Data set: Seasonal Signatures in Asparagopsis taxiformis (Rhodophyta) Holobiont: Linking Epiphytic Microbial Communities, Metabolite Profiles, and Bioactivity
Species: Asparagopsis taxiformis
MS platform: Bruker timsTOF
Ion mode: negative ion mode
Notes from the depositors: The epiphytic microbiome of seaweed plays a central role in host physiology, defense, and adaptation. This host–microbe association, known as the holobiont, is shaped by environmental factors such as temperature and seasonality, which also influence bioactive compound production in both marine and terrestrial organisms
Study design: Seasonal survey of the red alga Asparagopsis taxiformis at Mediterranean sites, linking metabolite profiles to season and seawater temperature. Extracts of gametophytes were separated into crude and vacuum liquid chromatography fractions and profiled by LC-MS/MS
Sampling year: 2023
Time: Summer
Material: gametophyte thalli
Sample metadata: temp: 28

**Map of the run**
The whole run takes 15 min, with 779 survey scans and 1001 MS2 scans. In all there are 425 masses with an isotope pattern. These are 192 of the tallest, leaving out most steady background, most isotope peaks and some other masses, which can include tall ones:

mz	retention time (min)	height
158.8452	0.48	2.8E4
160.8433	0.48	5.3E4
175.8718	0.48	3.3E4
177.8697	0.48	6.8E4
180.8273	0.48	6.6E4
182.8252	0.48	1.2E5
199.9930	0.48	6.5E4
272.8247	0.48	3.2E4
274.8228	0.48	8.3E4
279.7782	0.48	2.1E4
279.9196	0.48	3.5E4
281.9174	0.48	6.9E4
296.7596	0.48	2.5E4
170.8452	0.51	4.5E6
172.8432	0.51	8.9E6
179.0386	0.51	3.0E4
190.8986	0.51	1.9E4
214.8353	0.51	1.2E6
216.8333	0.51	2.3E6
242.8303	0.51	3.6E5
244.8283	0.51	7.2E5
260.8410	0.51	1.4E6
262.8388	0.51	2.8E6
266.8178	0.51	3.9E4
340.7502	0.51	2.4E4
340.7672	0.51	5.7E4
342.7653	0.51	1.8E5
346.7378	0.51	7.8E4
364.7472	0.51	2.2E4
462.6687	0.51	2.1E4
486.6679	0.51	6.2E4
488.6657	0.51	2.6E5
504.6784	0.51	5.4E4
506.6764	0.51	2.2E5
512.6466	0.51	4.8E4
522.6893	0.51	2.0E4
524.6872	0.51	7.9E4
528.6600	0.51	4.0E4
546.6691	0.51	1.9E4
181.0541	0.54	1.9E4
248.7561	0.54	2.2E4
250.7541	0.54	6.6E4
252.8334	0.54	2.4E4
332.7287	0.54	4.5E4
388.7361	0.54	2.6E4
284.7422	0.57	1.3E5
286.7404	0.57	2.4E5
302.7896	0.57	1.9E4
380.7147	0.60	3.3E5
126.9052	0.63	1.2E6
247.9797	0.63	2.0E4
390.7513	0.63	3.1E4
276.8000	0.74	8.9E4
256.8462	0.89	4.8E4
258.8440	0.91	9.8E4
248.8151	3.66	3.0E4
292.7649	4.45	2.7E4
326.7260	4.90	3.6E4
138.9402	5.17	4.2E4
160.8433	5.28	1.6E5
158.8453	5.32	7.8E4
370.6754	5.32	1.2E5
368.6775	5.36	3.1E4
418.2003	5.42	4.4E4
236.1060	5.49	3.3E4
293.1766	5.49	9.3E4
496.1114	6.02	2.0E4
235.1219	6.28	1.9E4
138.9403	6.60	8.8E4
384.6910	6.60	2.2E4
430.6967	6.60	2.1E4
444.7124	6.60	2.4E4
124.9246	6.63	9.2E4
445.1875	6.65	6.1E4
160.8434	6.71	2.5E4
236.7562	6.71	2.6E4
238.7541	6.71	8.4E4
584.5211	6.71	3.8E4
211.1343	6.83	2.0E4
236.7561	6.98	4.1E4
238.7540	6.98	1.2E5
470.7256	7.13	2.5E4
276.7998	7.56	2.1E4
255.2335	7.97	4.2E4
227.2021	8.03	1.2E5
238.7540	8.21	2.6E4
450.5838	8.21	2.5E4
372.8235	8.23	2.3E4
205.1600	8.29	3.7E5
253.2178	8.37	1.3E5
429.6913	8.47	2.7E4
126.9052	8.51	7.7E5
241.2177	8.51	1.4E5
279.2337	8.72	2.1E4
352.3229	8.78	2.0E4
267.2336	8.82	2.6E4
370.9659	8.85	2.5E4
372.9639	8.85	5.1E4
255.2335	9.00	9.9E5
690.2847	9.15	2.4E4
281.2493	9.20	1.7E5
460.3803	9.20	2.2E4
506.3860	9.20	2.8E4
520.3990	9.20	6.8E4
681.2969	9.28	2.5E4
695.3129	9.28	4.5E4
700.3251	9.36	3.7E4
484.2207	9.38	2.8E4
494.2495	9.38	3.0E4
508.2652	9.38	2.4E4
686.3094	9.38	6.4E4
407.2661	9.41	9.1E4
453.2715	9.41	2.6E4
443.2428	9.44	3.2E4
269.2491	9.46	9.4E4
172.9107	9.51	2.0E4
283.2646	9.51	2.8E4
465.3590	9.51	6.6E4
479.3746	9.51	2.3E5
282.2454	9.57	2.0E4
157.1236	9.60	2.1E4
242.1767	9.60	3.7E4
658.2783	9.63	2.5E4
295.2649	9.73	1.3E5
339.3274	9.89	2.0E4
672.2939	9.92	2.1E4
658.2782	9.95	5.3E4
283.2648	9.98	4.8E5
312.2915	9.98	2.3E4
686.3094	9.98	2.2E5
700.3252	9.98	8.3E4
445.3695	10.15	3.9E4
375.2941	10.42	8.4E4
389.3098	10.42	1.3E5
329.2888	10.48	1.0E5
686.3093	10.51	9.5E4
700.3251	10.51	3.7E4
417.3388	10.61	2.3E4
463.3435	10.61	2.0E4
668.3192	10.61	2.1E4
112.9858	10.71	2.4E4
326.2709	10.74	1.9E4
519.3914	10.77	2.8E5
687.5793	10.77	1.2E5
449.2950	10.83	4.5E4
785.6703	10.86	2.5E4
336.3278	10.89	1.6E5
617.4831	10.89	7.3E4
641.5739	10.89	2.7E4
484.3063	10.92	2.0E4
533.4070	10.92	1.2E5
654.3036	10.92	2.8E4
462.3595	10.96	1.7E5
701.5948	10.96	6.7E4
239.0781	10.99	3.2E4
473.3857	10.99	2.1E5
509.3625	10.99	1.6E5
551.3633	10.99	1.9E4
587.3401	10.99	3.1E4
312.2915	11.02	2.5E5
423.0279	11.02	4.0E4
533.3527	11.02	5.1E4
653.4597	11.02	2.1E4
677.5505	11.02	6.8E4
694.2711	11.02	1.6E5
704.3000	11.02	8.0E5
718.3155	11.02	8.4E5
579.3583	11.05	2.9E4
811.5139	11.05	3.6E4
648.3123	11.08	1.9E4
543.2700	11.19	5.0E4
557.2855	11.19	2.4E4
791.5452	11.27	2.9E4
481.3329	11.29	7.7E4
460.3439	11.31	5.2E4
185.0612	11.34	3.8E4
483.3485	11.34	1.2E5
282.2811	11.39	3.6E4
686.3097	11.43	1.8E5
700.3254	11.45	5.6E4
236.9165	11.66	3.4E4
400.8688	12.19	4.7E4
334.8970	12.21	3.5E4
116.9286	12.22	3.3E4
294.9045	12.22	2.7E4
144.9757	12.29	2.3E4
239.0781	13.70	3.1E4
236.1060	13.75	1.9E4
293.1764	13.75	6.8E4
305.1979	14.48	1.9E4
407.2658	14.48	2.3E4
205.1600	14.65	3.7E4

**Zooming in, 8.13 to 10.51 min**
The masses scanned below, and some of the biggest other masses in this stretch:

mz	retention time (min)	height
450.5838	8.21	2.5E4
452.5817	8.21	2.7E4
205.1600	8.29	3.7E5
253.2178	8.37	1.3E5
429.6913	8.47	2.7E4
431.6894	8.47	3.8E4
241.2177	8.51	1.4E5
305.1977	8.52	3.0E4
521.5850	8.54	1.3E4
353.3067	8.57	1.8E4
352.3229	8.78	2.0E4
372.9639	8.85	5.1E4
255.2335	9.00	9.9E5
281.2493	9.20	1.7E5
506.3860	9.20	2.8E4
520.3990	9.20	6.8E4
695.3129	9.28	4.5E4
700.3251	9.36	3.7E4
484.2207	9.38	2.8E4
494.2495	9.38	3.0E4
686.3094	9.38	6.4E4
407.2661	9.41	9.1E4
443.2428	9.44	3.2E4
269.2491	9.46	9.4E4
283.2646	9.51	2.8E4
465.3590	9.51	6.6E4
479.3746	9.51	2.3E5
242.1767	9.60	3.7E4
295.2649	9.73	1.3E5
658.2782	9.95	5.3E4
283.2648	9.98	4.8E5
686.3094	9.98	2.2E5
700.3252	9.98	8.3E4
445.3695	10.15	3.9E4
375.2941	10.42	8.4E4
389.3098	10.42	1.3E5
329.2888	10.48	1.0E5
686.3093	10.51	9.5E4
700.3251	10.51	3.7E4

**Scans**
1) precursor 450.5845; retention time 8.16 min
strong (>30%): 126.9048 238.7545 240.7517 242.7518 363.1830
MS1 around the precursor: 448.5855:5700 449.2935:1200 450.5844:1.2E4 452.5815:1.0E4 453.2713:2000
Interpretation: Reads as inorganic or metal-containing ion. A better scan would help confirm this.

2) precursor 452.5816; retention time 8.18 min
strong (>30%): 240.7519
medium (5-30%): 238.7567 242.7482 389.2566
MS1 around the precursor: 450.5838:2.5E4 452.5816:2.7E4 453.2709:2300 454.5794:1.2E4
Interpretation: Reads as inorganic or metal-containing ion.

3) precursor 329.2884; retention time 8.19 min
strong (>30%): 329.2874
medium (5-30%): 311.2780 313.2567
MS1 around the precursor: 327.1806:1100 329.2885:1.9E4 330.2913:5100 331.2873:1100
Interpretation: Ion formula probably C20H39O3-. What was isolated is the M+2 isotope of that ion.

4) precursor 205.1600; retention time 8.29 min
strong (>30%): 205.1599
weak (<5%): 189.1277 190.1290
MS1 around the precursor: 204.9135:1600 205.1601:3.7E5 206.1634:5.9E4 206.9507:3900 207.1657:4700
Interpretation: [M-H]- of C14H22O; best candidate, uncertain: 2,4-di-tert-Butylphenol, CC(C)(C)c1ccc(O)c(C(C)(C)C)c1. Class: Benzene and substituted derivatives.
Ranked candidates for C14H22O [M-H]-:
  2,4-di-tert-Butylphenol, CC(C)(C)c1ccc(O)c(C(C)(C)C)c1, p=0.54
  2,6-Di-tert-butylphenol, CC(C)(C)c1cccc(C(C)(C)C)c1O, p=0.09
  2,5-Di-tert-butylphenol, CC(C)(C)c1ccc(C(C)(C)C)c(O)c1, p=0.06
  none of these, p=0.31
Fragment ions:
  189.1277 = C13H17O- (CH4 lost)
  205.1599 = C14H21O- precursor

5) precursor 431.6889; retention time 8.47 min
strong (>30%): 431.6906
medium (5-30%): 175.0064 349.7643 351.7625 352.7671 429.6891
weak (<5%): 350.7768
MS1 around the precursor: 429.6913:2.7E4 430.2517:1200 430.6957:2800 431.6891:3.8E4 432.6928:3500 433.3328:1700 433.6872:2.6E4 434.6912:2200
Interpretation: Reads as inorganic or metal-containing ion.

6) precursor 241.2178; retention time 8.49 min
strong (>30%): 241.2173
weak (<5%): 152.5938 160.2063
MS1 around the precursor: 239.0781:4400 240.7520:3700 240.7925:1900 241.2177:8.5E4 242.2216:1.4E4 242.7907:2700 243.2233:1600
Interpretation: Composition C15H29O2-; not identified further. A better scan would help confirm this.

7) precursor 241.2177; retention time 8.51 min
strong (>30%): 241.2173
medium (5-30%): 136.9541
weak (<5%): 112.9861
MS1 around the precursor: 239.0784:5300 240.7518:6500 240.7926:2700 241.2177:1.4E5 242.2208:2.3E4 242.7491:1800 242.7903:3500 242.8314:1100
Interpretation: Composition C15H29O2-; not identified further. A better scan would help confirm this.

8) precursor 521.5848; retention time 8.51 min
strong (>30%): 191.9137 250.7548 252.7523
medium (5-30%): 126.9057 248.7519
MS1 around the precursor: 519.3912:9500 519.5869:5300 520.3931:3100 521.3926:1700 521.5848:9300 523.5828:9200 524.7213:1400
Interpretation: Reads as inorganic or metal-containing ion. A better scan would help confirm this.

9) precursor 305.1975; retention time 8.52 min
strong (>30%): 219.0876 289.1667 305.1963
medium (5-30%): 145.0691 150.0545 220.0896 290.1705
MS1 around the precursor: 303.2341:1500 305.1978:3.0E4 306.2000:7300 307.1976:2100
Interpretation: Ion formula probably C15H29O6-. A better scan would help confirm this.
Fragment ions:
  219.0876 = C9H15O6- (C6H14 lost)
  289.1667 = C14H25O6- (CH4 lost)
  305.1963 = C15H29O6- precursor

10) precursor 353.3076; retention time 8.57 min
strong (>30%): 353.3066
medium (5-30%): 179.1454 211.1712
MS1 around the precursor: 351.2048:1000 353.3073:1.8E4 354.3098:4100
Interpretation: Composition C22H41O3-; not identified further. A better scan would help confirm this.

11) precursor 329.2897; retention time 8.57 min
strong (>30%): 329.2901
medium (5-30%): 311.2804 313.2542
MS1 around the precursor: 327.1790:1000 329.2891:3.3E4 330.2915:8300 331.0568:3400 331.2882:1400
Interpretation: Ion formula probably C20H41OS-. A better scan would help confirm this.

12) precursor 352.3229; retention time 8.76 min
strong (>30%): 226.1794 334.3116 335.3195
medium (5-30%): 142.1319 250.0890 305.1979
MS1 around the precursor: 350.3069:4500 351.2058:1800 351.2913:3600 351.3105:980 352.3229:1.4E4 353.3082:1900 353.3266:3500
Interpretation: Likely formula C22H43NO2 ([M-H]-, ion C22H42NO2-).
Fragment ions:
  334.3116 = C22H40NO- (H2O lost)

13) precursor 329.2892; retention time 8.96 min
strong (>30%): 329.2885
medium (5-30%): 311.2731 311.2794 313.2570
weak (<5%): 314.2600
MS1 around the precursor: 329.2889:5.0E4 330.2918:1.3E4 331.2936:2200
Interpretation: Ion formula probably C20H41OS-. A better scan would help confirm this.

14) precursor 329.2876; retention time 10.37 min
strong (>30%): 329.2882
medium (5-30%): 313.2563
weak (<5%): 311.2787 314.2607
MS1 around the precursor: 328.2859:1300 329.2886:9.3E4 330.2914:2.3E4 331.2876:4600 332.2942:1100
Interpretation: Ion formula probably C20H41OS-. A better scan would help confirm this.
Fragment ions:
  311.2787 = C20H39S- (H2O lost)
  313.2563 = C19H37OS- (CH4 lost)
  329.2882 = C20H41OS- precursor

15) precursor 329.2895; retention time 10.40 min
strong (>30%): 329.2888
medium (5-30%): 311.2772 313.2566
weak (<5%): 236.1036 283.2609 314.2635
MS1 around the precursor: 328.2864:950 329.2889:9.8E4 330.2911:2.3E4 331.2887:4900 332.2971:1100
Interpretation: Ion formula probably C20H41OS-. A better scan would help confirm this.
Fragment ions:
  311.2772 = C20H39S- (H2O lost)
  313.2566 = C19H37OS- (CH4 lost)
  329.2888 = C20H41OS- precursor

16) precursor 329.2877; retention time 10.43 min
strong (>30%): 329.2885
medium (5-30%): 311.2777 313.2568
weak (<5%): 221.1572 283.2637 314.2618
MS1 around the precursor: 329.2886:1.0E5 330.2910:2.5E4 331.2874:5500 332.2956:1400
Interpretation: Ion formula probably C20H41OS-. A better scan would help confirm this.
Fragment ions:
  311.2777 = C20H39S- (H2O lost)
  313.2568 = C19H37OS- (CH4 lost)
  329.2885 = C20H41OS- precursor

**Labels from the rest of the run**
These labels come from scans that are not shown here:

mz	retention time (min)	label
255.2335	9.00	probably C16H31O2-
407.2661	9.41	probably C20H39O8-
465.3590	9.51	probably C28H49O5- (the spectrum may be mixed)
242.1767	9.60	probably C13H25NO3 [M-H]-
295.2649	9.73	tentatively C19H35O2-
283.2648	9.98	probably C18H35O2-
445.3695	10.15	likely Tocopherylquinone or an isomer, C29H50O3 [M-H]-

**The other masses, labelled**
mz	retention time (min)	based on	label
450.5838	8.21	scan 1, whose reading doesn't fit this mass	no label
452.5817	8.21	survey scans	probably an isotope peak of 450.5838
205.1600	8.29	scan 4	tentatively 2,4-di-tert-Butylphenol, C14H22O [M-H]-, usually a lab contaminant
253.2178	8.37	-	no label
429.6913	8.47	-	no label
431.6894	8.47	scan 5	probably an inorganic or metal-containing ion
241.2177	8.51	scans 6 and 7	probably C15H29O2-
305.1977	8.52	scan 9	tentatively C15H29O6-
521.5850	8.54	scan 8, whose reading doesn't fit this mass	no label
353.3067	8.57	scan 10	probably C22H41O3-
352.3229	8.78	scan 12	probably C22H43NO2 [M-H]-
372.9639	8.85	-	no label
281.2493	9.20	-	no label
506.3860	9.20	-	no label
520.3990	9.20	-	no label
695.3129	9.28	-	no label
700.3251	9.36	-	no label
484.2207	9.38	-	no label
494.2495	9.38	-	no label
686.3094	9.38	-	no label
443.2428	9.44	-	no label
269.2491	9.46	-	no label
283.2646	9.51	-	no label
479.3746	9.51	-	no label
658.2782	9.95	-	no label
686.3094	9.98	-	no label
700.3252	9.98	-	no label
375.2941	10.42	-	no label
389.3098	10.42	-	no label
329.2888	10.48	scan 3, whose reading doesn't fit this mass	no label
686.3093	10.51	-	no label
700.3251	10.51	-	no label